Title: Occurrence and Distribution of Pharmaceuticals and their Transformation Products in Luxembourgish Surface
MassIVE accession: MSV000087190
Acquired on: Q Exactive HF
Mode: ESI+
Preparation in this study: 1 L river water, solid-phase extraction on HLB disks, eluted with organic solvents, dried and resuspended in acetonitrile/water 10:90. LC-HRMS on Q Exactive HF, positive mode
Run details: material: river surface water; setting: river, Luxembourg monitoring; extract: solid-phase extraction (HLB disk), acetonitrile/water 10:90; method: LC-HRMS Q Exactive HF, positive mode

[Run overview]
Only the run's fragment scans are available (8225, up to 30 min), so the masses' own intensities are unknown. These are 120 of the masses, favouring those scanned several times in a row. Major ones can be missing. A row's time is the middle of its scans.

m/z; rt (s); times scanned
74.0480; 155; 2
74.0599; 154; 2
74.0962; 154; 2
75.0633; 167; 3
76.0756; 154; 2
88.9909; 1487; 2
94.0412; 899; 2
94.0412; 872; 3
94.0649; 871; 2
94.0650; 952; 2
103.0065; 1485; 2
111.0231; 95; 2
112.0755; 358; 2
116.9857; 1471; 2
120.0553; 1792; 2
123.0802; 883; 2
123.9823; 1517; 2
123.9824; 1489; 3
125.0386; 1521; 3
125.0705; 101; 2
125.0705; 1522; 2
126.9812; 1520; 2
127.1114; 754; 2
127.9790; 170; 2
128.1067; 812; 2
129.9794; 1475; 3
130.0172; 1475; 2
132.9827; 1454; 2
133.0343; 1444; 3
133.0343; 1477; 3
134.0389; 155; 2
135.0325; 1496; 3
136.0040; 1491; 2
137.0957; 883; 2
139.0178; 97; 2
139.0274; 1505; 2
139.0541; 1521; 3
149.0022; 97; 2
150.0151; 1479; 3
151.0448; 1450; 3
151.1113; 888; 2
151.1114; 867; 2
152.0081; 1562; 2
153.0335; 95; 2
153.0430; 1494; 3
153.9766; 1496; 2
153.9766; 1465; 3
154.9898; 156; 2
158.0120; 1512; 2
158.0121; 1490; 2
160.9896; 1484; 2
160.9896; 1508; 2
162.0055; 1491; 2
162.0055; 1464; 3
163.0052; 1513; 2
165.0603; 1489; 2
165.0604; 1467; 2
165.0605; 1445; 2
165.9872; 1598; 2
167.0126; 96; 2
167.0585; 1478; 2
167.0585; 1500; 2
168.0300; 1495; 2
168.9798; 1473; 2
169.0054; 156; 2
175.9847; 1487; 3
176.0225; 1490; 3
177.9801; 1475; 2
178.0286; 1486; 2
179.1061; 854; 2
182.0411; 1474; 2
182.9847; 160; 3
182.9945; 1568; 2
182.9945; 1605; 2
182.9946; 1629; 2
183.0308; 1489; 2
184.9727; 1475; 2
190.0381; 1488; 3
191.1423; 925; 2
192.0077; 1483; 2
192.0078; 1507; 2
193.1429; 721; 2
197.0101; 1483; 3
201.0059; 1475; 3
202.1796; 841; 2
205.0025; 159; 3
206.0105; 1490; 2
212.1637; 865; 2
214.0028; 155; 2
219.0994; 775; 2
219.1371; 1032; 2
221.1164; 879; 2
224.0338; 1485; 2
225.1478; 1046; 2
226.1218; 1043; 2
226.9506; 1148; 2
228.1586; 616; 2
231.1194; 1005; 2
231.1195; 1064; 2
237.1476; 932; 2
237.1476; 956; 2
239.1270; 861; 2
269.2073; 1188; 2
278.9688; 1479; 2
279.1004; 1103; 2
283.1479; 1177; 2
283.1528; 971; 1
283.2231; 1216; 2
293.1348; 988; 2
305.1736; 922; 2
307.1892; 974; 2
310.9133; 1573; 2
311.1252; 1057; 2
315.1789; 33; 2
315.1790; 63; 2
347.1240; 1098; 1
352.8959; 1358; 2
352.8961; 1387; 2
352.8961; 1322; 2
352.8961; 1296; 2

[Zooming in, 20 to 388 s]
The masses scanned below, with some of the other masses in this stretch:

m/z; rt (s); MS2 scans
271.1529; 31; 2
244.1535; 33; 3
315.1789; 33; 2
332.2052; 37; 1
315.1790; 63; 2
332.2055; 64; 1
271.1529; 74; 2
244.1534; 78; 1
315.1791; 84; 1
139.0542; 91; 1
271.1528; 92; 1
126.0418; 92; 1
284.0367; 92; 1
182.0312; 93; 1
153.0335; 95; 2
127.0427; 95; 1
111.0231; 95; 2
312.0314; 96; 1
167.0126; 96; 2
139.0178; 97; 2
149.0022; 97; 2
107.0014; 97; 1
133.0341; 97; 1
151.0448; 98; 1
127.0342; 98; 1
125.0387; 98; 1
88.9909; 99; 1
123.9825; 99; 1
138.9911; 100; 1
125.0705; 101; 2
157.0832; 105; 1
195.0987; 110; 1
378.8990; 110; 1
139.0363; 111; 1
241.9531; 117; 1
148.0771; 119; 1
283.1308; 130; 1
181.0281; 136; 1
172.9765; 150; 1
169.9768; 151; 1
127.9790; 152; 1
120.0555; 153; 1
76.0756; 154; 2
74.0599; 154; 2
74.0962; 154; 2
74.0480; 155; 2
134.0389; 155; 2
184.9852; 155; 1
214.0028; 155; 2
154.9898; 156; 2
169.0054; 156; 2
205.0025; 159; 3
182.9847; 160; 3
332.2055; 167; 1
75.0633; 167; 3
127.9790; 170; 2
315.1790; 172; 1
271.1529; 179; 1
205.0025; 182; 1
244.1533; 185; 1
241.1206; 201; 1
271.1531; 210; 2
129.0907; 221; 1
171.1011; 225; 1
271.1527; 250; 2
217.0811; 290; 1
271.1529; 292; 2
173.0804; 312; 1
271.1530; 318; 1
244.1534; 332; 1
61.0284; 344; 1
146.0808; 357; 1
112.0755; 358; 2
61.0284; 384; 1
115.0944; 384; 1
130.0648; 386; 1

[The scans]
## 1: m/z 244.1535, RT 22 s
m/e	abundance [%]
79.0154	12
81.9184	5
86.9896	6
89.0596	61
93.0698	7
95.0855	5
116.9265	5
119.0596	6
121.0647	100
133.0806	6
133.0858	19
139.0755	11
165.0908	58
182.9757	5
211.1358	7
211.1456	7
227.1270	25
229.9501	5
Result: [M+NH4]+ of C12H18O4; a weak lead is 2-[2-(2-phenoxyethoxy)ethoxy]ethanol, OCCOCCOCCOc1ccccc1 or something close to it. Likely class: Phenol ethers.
Structure candidates for C12H18O4 [M+NH4]+, most likely first:
- 2-[2-(2-phenoxyethoxy)ethoxy]ethanol, OCCOCCOCCOc1ccccc1 43%
- other 57%
Peaks:
- m/z 227.1270 C12H19O4+ (loss of NH3)
- m/z 165.0908 C10H13O2+
- m/z 139.0755 C8H11O2+ (loss of C4H11NO2)
- m/z 133.0858 C6H13O3+ (loss of C6H9NO)
- m/z 121.0647 C8H9O+
- m/z 95.0855 C7H11+ (loss of C5H11NO4)
- m/z 93.0698 C7H9+ (loss of C5H13NO4)
- m/z 89.0596 C4H9O2+ (loss of C8H13NO2)

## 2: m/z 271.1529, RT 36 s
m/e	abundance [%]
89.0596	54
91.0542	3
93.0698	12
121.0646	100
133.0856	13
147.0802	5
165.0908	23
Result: Likely 2-[2-[2-(2-phenoxyethoxy)ethoxy]ethoxy]ethanol, OCCOCCOCCOCCOc1ccccc1 (C14H22O5, [M+H]+). Likely class: Phenol ethers.
Structure candidates for C14H22O5 [M+H]+, most likely first:
- 2-[2-[2-(2-phenoxyethoxy)ethoxy]ethoxy]ethanol, OCCOCCOCCOCCOc1ccccc1 77%
- other 23%
Peaks:
- m/z 165.0908 C10H13O2+ from *CCOCCOc1ccccc1
- m/z 147.0802 C10H11O+
- m/z 133.0856 C6H13O3+ from *CCOCCOCCO
- m/z 121.0646 C8H9O+ from *CCOc1ccccc1
- m/z 93.0698 C7H9+ (loss of C7H14O5)
- m/z 89.0596 C4H9O2+ from *CCOCCO

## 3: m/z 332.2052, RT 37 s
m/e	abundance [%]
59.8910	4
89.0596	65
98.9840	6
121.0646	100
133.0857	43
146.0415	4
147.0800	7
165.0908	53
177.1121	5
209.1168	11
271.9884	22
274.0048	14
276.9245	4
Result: Likely 2-[2-[2-[2-(2-phenoxyethoxy)ethoxy]ethoxy]ethoxy]ethanol, OCCOCCOCCOCCOCCOc1ccccc1 (C16H26O6, [M+NH4]+). Likely class: Phenol ethers.
Structure candidates for C16H26O6 [M+NH4]+, most likely first:
- 2-[2-[2-[2-(2-phenoxyethoxy)ethoxy]ethoxy]ethoxy]ethanol, OCCOCCOCCOCCOCCOc1ccccc1 73%
- other 27%
Peaks:
- m/z 177.1121 C8H17O4+ from *CCOCCOCCOCCO
- m/z 165.0908 C10H13O2+ from *CCOCCOc1ccccc1
- m/z 147.0800 C10H11O+
- m/z 133.0857 C6H13O3+ from *CCOCCOCCO
- m/z 121.0646 C8H9O+ from *CCOc1ccccc1
- m/z 89.0596 C4H9O2+ from *CCOCCO

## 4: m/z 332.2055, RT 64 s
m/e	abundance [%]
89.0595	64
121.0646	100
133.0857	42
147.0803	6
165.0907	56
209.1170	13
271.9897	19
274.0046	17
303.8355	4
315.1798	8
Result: Likely 2-[2-[2-[2-(2-phenoxyethoxy)ethoxy]ethoxy]ethoxy]ethanol, OCCOCCOCCOCCOCCOc1ccccc1 (C16H26O6, [M+NH4]+). Likely class: Phenol ethers.
Structure candidates for C16H26O6 [M+NH4]+, most likely first:
- 2-[2-[2-[2-(2-phenoxyethoxy)ethoxy]ethoxy]ethoxy]ethanol, OCCOCCOCCOCCOCCOc1ccccc1 74%
- other 26%
Peaks:
- m/z 315.1798 C16H27O6+ (loss of NH3)
- m/z 165.0907 C10H13O2+ from *CCOCCOc1ccccc1
- m/z 147.0803 C10H11O+
- m/z 133.0857 C6H13O3+ from *CCOCCOCCO
- m/z 121.0646 C8H9O+ from *CCOc1ccccc1
- m/z 89.0595 C4H9O2+ from *CCOCCO

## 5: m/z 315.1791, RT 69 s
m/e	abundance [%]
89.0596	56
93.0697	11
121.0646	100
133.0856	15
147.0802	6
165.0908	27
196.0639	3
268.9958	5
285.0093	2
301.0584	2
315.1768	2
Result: [M+H]+ of C16H26O6; a weak lead is 2-[2-[2-[2-(2-phenoxyethoxy)ethoxy]ethoxy]ethoxy]ethanol, OCCOCCOCCOCCOCCOc1ccccc1 or something close to it. Likely class: Phenol ethers.
Structure candidates for C16H26O6 [M+H]+, most likely first:
- 2-[2-[2-[2-(2-phenoxyethoxy)ethoxy]ethoxy]ethoxy]ethanol, OCCOCCOCCOCCOCCOc1ccccc1 42%
- other 58%
Peaks:
- m/z 315.1768 C16H27O6+ (precursor)
- m/z 165.0908 C10H13O2+ (loss of C6H14O4)
- m/z 147.0802 C10H11O+
- m/z 133.0856 C6H13O3+ (loss of C10H14O3)
- m/z 121.0646 C8H9O+ (loss of C8H18O5)
- m/z 93.0697 C7H9+
- m/z 89.0596 C4H9O2+

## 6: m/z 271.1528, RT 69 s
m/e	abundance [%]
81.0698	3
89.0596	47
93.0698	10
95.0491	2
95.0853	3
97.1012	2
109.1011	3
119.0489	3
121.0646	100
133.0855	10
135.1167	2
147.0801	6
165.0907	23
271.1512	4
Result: Likely 2-[2-[2-(2-phenoxyethoxy)ethoxy]ethoxy]ethanol, OCCOCCOCCOCCOc1ccccc1 (C14H22O5, [M+H]+). Likely class: Phenol ethers.
Structure candidates for C14H22O5 [M+H]+, most likely first:
- 2-[2-[2-(2-phenoxyethoxy)ethoxy]ethoxy]ethanol, OCCOCCOCCOCCOc1ccccc1 76%
- other 24%
Peaks:
- m/z 271.1512 C14H23O5+ (precursor)
- m/z 165.0907 C10H13O2+ from *CCOCCOc1ccccc1
- m/z 147.0801 C10H11O+
- m/z 133.0855 C6H13O3+ from *CCOCCOCCO
- m/z 121.0646 C8H9O+ from *CCOc1ccccc1
- m/z 93.0698 C7H9+ (loss of C7H14O5)
- m/z 89.0596 C4H9O2+ from *CCOCCO

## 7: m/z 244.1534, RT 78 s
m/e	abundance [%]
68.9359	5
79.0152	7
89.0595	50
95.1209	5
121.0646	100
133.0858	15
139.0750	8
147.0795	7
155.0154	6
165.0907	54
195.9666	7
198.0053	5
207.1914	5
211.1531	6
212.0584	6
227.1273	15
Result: [M+NH4]+ of C12H18O4; a weak lead is 2-[2-(2-phenoxyethoxy)ethoxy]ethanol, OCCOCCOCCOc1ccccc1 or something close to it. Likely class: Phenol ethers.
Structure candidates for C12H18O4 [M+NH4]+, most likely first:
- 2-[2-(2-phenoxyethoxy)ethoxy]ethanol, OCCOCCOCCOc1ccccc1 44%
- other 56%
Peaks:
- m/z 227.1273 C12H19O4+ (loss of NH3)
- m/z 165.0907 C10H13O2+
- m/z 147.0795 C10H11O+
- m/z 139.0750 C8H11O2+ (loss of C4H11NO2)
- m/z 133.0858 C6H13O3+ (loss of C6H9NO)
- m/z 121.0646 C8H9O+
- m/z 89.0595 C4H9O2+ (loss of C8H13NO2)

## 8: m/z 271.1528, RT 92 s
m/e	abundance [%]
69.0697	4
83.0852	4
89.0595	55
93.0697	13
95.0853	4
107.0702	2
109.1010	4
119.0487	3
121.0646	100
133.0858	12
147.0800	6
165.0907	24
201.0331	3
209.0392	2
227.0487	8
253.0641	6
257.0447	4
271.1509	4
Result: Likely 2-[2-[2-(2-phenoxyethoxy)ethoxy]ethoxy]ethanol, OCCOCCOCCOCCOc1ccccc1 (C14H22O5, [M+H]+). Likely class: Phenol ethers.
Structure candidates for C14H22O5 [M+H]+, most likely first:
- 2-[2-[2-(2-phenoxyethoxy)ethoxy]ethoxy]ethanol, OCCOCCOCCOCCOc1ccccc1 75%
- other 25%
Peaks:
- m/z 271.1509 C14H23O5+ (precursor)
- m/z 165.0907 C10H13O2+ from *CCOCCOc1ccccc1
- m/z 147.0800 C10H11O+
- m/z 133.0858 C6H13O3+ from *CCOCCOCCO
- m/z 121.0646 C8H9O+ from *CCOc1ccccc1
- m/z 93.0697 C7H9+ (loss of C7H14O5)
- m/z 89.0595 C4H9O2+ from *CCOCCO

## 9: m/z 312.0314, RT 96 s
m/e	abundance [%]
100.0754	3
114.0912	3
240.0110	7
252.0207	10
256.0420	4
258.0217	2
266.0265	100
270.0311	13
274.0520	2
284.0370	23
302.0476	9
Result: Candidate ion formulas, none certain: C16H10NO4S+ 0.62. The first would be C16H9NO4S as [M+H]+. Assuming C16H10NO4S+: fragment formulas: 284.0370 C15H10NO3S+, 266.0265 C15H8NO2S+, 256.0420 C14H10NO2S+. Mass differences fit CO to 284.0370, CH2O2 to 266.0265.

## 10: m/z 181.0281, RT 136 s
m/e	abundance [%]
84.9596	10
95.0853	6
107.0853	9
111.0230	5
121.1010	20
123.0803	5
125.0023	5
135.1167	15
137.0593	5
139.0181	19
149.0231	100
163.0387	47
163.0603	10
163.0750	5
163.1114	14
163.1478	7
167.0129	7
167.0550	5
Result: Mass differences fit C2H2O to 139.0181.

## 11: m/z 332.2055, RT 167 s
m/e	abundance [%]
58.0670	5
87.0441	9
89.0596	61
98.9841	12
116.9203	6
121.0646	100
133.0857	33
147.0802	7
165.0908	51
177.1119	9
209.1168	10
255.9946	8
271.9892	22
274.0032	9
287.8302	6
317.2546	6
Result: Likely 2-[2-[2-[2-(2-phenoxyethoxy)ethoxy]ethoxy]ethoxy]ethanol, OCCOCCOCCOCCOCCOc1ccccc1 (C16H26O6, [M+NH4]+). Likely class: Phenol ethers.
Structure candidates for C16H26O6 [M+NH4]+, most likely first:
- 2-[2-[2-[2-(2-phenoxyethoxy)ethoxy]ethoxy]ethoxy]ethanol, OCCOCCOCCOCCOCCOc1ccccc1 73%
- other 27%
Peaks:
- m/z 177.1119 C8H17O4+ from *CCOCCOCCOCCO
- m/z 165.0908 C10H13O2+ from *CCOCCOc1ccccc1
- m/z 147.0802 C10H11O+
- m/z 133.0857 C6H13O3+ from *CCOCCOCCO
- m/z 121.0646 C8H9O+ from *CCOc1ccccc1
- m/z 89.0596 C4H9O2+ from *CCOCCO
- m/z 87.0441 C4H7O2+

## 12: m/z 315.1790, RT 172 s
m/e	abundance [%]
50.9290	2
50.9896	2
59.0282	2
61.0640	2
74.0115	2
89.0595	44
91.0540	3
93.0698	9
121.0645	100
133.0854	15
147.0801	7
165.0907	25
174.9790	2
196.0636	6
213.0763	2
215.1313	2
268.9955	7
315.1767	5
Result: [M+H]+ of C16H26O6; a weak lead is 2-[2-[2-[2-(2-phenoxyethoxy)ethoxy]ethoxy]ethoxy]ethanol, OCCOCCOCCOCCOCCOc1ccccc1 or something close to it. Likely class: Phenol ethers.
Structure candidates for C16H26O6 [M+H]+, most likely first:
- 2-[2-[2-[2-(2-phenoxyethoxy)ethoxy]ethoxy]ethoxy]ethanol, OCCOCCOCCOCCOCCOc1ccccc1 42%
- other 58%
Peaks:
- m/z 315.1767 C16H27O6+ (precursor)
- m/z 165.0907 C10H13O2+ (loss of C6H14O4)
- m/z 147.0801 C10H11O+
- m/z 133.0854 C6H13O3+ (loss of C10H14O3)
- m/z 121.0645 C8H9O+ (loss of C8H18O5)
- m/z 93.0698 C7H9+
- m/z 89.0595 C4H9O2+

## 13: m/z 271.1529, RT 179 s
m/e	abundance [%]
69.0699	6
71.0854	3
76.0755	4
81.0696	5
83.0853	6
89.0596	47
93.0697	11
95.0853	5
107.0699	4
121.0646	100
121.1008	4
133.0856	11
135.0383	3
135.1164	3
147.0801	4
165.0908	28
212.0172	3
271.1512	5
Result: Likely 2-[2-[2-(2-phenoxyethoxy)ethoxy]ethoxy]ethanol, OCCOCCOCCOCCOc1ccccc1 (C14H22O5, [M+H]+). Likely class: Phenol ethers.
Structure candidates for C14H22O5 [M+H]+, most likely first:
- 2-[2-[2-(2-phenoxyethoxy)ethoxy]ethoxy]ethanol, OCCOCCOCCOCCOc1ccccc1 75%
- other 25%
Peaks:
- m/z 271.1512 C14H23O5+ (precursor)
- m/z 165.0908 C10H13O2+ from *CCOCCOc1ccccc1
- m/z 133.0856 C6H13O3+ from *CCOCCOCCO
- m/z 121.0646 C8H9O+ from *CCOc1ccccc1
- m/z 95.0853 C7H11+ (loss of C7H12O5)
- m/z 93.0697 C7H9+ (loss of C7H14O5)
- m/z 89.0596 C4H9O2+ from *CCOCCO
- m/z 83.0853 C6H11+ (loss of C8H12O5)
- m/z 81.0696 C6H9+ (loss of C8H14O5)
- m/z 69.0699 C5H9+

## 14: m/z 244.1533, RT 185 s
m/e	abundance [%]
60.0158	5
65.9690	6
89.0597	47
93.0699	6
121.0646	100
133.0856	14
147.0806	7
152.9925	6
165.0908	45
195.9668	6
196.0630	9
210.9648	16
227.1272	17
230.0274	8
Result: [M+NH4]+ of C12H18O4; a weak lead is 2-[2-(2-phenoxyethoxy)ethoxy]ethanol, OCCOCCOCCOc1ccccc1 or something close to it. Likely class: Phenol ethers.
Structure candidates for C12H18O4 [M+NH4]+, most likely first:
- 2-[2-(2-phenoxyethoxy)ethoxy]ethanol, OCCOCCOCCOc1ccccc1 43%
- other 57%
Peaks:
- m/z 227.1272 C12H19O4+ (loss of NH3)
- m/z 165.0908 C10H13O2+
- m/z 147.0806 C10H11O+
- m/z 133.0856 C6H13O3+ (loss of C6H9NO)
- m/z 121.0646 C8H9O+
- m/z 93.0699 C7H9+ (loss of C5H13NO4)
- m/z 89.0597 C4H9O2+ (loss of C8H13NO2)

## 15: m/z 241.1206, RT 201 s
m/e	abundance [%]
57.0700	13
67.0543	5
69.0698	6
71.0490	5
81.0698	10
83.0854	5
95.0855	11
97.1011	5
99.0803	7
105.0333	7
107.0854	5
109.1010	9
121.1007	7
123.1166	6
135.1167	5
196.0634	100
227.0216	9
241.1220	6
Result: Candidate ion formulas, none certain: C11H18ClN4+ 0.11. Mass differences fit C2H7N to 196.0634. Fragments with one fitting formula: 135.1167 C10H15+, 123.1166 C9H15+, 121.1007 C9H13+, 109.1010 C8H13+, 107.0854 C8H11+, 99.0803 C6H11O+, 97.1011 C7H13+, 95.0855 C7H11+, 83.0854 C6H11+, 81.0698 C6H9+, 71.0490 C4H7O+, 69.0698 C5H9+, 67.0543 C5H7+, 57.0700 C4H9+.

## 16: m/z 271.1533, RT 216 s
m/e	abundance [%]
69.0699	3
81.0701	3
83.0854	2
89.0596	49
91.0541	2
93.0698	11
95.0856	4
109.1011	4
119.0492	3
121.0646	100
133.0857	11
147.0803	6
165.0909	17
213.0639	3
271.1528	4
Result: Likely 2-[2-[2-(2-phenoxyethoxy)ethoxy]ethoxy]ethanol, OCCOCCOCCOCCOc1ccccc1 (C14H22O5, [M+H]+). Likely class: Phenol ethers.
Structure candidates for C14H22O5 [M+H]+, most likely first:
- 2-[2-[2-(2-phenoxyethoxy)ethoxy]ethoxy]ethanol, OCCOCCOCCOCCOc1ccccc1 76%
- other 24%
Peaks:
- m/z 271.1528 C14H23O5+ (precursor)
- m/z 165.0909 C10H13O2+ from *CCOCCOc1ccccc1
- m/z 147.0803 C10H11O+
- m/z 133.0857 C6H13O3+ from *CCOCCOCCO
- m/z 121.0646 C8H9O+ from *CCOc1ccccc1
- m/z 109.1011 C8H13+ (loss of C6H10O5)
- m/z 95.0856 C7H11+ (loss of C7H12O5)
- m/z 93.0698 C7H9+ (loss of C7H14O5)
- m/z 89.0596 C4H9O2+ from *CCOCCO

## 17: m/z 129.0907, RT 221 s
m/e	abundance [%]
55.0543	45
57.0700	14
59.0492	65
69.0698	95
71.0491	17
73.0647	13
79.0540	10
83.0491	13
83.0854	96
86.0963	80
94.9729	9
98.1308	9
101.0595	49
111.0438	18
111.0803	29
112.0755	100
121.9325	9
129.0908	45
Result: Mass differences fit H2O to 111.0803, C2H4 to 101.0595, CH2O2 to 83.0854, C2H4O2 to 69.0698. Fragments with one fitting formula: 111.0803 C7H11O+, 101.0595 C5H9O2+, 83.0854 C6H11+, 83.0491 C5H7O+, 73.0647 C4H9O+, 71.0491 C4H7O+, 69.0698 C5H9+, 59.0492 C3H7O+, 57.0700 C4H9+, 55.0543 C4H7+.

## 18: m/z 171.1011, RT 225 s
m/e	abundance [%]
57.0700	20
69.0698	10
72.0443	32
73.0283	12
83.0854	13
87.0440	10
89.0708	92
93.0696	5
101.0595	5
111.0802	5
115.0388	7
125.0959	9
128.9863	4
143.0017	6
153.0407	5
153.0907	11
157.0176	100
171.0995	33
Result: Ion formula probably C9H15O3+. This spectrum alone may not be enough to confirm it.

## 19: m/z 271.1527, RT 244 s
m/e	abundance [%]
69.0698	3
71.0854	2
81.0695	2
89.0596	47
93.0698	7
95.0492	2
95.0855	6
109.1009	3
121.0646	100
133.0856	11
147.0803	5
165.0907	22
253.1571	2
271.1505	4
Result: Likely 2-[2-[2-(2-phenoxyethoxy)ethoxy]ethoxy]ethanol, OCCOCCOCCOCCOc1ccccc1 (C14H22O5, [M+H]+). Likely class: Phenol ethers.
Structure candidates for C14H22O5 [M+H]+, most likely first:
- 2-[2-[2-(2-phenoxyethoxy)ethoxy]ethoxy]ethanol, OCCOCCOCCOCCOc1ccccc1 76%
- other 24%
Peaks:
- m/z 271.1505 C14H23O5+ (precursor)
- m/z 165.0907 C10H13O2+ from *CCOCCOc1ccccc1
- m/z 147.0803 C10H11O+
- m/z 133.0856 C6H13O3+ from *CCOCCOCCO
- m/z 121.0646 C8H9O+ from *CCOc1ccccc1
- m/z 95.0855 C7H11+ (loss of C7H12O5)
- m/z 93.0698 C7H9+ (loss of C7H14O5)
- m/z 89.0596 C4H9O2+ from *CCOCCO

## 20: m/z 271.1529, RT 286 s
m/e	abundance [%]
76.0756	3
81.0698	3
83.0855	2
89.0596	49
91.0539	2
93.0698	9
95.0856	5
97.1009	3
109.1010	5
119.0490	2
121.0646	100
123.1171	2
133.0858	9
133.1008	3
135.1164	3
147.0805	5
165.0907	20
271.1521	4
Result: Likely 2-[2-[2-(2-phenoxyethoxy)ethoxy]ethoxy]ethanol, OCCOCCOCCOCCOc1ccccc1 (C14H22O5, [M+H]+). Likely class: Phenol ethers.
Structure candidates for C14H22O5 [M+H]+, most likely first:
- 2-[2-[2-(2-phenoxyethoxy)ethoxy]ethoxy]ethanol, OCCOCCOCCOCCOc1ccccc1 75%
- other 25%
Peaks:
- m/z 271.1521 C14H23O5+ (precursor)
- m/z 165.0907 C10H13O2+ from *CCOCCOc1ccccc1
- m/z 147.0805 C10H11O+
- m/z 133.0858 C6H13O3+ from *CCOCCOCCO
- m/z 121.0646 C8H9O+ from *CCOc1ccccc1
- m/z 109.1010 C8H13+ (loss of C6H10O5)
- m/z 95.0856 C7H11+ (loss of C7H12O5)
- m/z 93.0698 C7H9+ (loss of C7H14O5)
- m/z 89.0596 C4H9O2+ from *CCOCCO

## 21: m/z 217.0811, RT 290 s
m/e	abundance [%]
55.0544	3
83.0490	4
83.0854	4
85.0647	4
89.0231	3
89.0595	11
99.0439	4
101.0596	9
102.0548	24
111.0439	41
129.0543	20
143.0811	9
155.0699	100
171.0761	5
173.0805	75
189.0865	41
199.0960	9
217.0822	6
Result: C8H13N2O5+; most likely C8H12N2O5 as [M+H]+. No structure assigned.

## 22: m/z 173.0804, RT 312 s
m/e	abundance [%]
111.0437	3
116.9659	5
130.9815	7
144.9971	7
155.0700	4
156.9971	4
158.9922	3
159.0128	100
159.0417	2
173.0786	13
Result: Ion formula probably C8H13O4+. This spectrum alone may not be enough to confirm it. Much of the strong signal is not assigned to this ion.

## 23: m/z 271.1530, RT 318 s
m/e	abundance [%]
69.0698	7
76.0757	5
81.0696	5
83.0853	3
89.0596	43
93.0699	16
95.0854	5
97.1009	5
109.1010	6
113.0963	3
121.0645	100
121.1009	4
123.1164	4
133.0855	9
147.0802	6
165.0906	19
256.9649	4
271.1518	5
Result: Likely 2-[2-[2-(2-phenoxyethoxy)ethoxy]ethoxy]ethanol, OCCOCCOCCOCCOc1ccccc1 (C14H22O5, [M+H]+). Likely class: Phenol ethers.
Structure candidates for C14H22O5 [M+H]+, most likely first:
- 2-[2-[2-(2-phenoxyethoxy)ethoxy]ethoxy]ethanol, OCCOCCOCCOCCOc1ccccc1 74%
- other 26%
Peaks:
- m/z 271.1518 C14H23O5+ (precursor)
- m/z 165.0906 C10H13O2+ from *CCOCCOc1ccccc1
- m/z 147.0802 C10H11O+
- m/z 133.0855 C6H13O3+ from *CCOCCOCCO
- m/z 123.1164 C9H15+ (loss of C5H8O5)
- m/z 121.0645 C8H9O+ from *CCOc1ccccc1
- m/z 109.1010 C8H13+ (loss of C6H10O5)
- m/z 97.1009 C7H13+ (loss of C7H10O5)
- m/z 95.0854 C7H11+ (loss of C7H12O5)
- m/z 93.0699 C7H9+ (loss of C7H14O5)
- m/z 89.0596 C4H9O2+ from *CCOCCO
- m/z 81.0696 C6H9+ (loss of C8H14O5)
- m/z 69.0698 C5H9+

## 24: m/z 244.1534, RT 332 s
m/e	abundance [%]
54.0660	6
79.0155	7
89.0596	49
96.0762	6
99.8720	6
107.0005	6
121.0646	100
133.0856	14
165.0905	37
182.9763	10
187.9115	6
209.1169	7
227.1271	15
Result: [M+NH4]+ of C12H18O4; a weak lead is 2-[2-(2-phenoxyethoxy)ethoxy]ethanol, OCCOCCOCCOc1ccccc1 or something close to it. Likely class: Phenol ethers.
Structure candidates for C12H18O4 [M+NH4]+, most likely first:
- 2-[2-(2-phenoxyethoxy)ethoxy]ethanol, OCCOCCOCCOc1ccccc1 43%
- other 57%
Peaks:
- m/z 227.1271 C12H19O4+ (loss of NH3)
- m/z 209.1169 C12H17O3+ (loss of H2O + NH3)
- m/z 165.0905 C10H13O2+
- m/z 133.0856 C6H13O3+ (loss of C6H9NO)
- m/z 121.0646 C8H9O+
- m/z 89.0596 C4H9O2+ (loss of C8H13NO2)

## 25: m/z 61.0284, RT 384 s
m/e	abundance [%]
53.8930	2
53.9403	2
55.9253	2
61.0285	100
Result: Ion formula probably C2H5O2+.

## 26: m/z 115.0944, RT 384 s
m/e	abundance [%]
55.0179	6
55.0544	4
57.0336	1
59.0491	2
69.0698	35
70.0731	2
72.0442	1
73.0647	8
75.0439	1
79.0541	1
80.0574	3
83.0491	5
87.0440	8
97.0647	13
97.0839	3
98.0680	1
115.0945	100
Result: Not annotated.

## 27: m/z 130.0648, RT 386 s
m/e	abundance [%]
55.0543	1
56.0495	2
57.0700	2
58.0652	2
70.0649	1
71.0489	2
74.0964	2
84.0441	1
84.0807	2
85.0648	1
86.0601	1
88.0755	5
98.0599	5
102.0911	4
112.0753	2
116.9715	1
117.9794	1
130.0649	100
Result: Ion formula probably C9H8N+. This spectrum alone may not be enough to confirm it.

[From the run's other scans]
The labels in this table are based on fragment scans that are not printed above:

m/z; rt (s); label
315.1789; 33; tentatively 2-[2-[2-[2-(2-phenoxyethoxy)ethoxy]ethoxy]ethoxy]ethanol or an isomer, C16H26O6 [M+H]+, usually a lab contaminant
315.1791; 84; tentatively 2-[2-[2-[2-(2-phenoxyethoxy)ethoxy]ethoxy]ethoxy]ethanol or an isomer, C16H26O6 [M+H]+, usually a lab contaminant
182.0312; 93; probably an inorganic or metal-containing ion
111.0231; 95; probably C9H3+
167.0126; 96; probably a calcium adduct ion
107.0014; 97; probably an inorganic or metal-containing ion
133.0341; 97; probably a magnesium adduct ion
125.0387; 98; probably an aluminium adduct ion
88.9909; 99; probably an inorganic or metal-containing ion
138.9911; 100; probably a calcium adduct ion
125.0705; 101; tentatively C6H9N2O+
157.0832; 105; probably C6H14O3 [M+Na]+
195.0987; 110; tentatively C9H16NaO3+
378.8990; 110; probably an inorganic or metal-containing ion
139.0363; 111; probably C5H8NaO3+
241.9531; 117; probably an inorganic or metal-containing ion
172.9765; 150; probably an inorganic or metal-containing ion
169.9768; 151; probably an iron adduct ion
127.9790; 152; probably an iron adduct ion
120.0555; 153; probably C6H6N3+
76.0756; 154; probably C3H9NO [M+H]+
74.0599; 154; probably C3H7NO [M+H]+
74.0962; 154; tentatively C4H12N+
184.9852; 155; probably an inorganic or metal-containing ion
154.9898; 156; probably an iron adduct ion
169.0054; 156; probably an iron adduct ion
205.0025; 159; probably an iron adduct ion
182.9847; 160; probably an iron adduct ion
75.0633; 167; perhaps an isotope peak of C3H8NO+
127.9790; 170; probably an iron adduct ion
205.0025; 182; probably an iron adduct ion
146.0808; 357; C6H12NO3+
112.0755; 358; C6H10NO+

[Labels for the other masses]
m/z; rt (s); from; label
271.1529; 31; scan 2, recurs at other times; likely 2-[2-[2-(2-phenoxyethoxy)ethoxy]ethoxy]ethanol, C14H22O5 [M+H]+, usually a lab contaminant (perhaps background, or a peak's tail)
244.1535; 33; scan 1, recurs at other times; tentatively 2-[2-(2-phenoxyethoxy)ethoxy]ethanol or an isomer, C12H18O4 [M+NH4]+, usually a lab contaminant (perhaps background, or a peak's tail)
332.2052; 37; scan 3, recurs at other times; likely 2-[2-[2-[2-(2-phenoxyethoxy)ethoxy]ethoxy]ethoxy]ethanol, C16H26O6 [M+NH4]+, usually a lab contaminant (perhaps background, or a peak's tail)
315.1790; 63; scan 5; tentatively 2-[2-[2-[2-(2-phenoxyethoxy)ethoxy]ethoxy]ethoxy]ethanol or an isomer, C16H26O6 [M+H]+, usually a lab contaminant
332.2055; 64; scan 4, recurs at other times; likely 2-[2-[2-[2-(2-phenoxyethoxy)ethoxy]ethoxy]ethoxy]ethanol, C16H26O6 [M+NH4]+, usually a lab contaminant (perhaps background, or a peak's tail)
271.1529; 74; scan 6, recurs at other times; likely 2-[2-[2-(2-phenoxyethoxy)ethoxy]ethoxy]ethanol, C14H22O5 [M+H]+, usually a lab contaminant (perhaps background, or a peak's tail)
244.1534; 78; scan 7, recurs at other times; tentatively 2-[2-(2-phenoxyethoxy)ethoxy]ethanol or an isomer, C12H18O4 [M+NH4]+, usually a lab contaminant (perhaps background, or a peak's tail)
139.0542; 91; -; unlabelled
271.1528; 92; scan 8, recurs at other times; likely 2-[2-[2-(2-phenoxyethoxy)ethoxy]ethoxy]ethanol, C14H22O5 [M+H]+, usually a lab contaminant (perhaps background, or a peak's tail)
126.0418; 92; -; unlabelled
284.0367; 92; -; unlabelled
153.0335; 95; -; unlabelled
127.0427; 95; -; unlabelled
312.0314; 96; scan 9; unlabelled
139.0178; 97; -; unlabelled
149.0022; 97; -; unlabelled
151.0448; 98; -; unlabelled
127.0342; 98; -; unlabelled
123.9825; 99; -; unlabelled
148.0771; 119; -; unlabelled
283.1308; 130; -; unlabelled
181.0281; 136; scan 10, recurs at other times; unlabelled (perhaps background, or a peak's tail)
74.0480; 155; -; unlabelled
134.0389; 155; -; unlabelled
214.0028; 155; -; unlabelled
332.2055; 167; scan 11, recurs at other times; likely 2-[2-[2-[2-(2-phenoxyethoxy)ethoxy]ethoxy]ethoxy]ethanol, C16H26O6 [M+NH4]+, usually a lab contaminant (perhaps background, or a peak's tail)
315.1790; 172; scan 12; tentatively 2-[2-[2-[2-(2-phenoxyethoxy)ethoxy]ethoxy]ethoxy]ethanol or an isomer, C16H26O6 [M+H]+, usually a lab contaminant
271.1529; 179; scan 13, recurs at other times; likely 2-[2-[2-(2-phenoxyethoxy)ethoxy]ethoxy]ethanol, C14H22O5 [M+H]+, usually a lab contaminant (perhaps background, or a peak's tail)
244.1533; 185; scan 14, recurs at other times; tentatively 2-[2-(2-phenoxyethoxy)ethoxy]ethanol or an isomer, C12H18O4 [M+NH4]+, usually a lab contaminant (perhaps background, or a peak's tail)
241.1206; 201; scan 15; unlabelled
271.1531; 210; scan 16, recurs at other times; likely 2-[2-[2-(2-phenoxyethoxy)ethoxy]ethoxy]ethanol, C14H22O5 [M+H]+, usually a lab contaminant (perhaps background, or a peak's tail)
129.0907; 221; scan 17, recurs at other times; unlabelled (perhaps background, or a peak's tail)
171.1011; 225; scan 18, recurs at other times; tentatively C9H15O3+ (perhaps background, or a peak's tail)
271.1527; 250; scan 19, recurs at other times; likely 2-[2-[2-(2-phenoxyethoxy)ethoxy]ethoxy]ethanol, C14H22O5 [M+H]+, usually a lab contaminant (perhaps background, or a peak's tail)
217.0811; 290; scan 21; probably C8H12N2O5 [M+H]+
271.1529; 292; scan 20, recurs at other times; likely 2-[2-[2-(2-phenoxyethoxy)ethoxy]ethoxy]ethanol, C14H22O5 [M+H]+, usually a lab contaminant (perhaps background, or a peak's tail)
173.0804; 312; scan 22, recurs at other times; tentatively C8H13O4+ (the spectrum may be mixed) (perhaps background, or a peak's tail)
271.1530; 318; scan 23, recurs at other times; likely 2-[2-[2-(2-phenoxyethoxy)ethoxy]ethoxy]ethanol, C14H22O5 [M+H]+, usually a lab contaminant (perhaps background, or a peak's tail)
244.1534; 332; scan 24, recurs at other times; tentatively 2-[2-(2-phenoxyethoxy)ethoxy]ethanol or an isomer, C12H18O4 [M+NH4]+, usually a lab contaminant (perhaps background, or a peak's tail)
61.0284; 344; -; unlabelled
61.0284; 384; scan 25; tentatively C2H5O2+
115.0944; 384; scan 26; unlabelled
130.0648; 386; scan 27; tentatively C9H8N+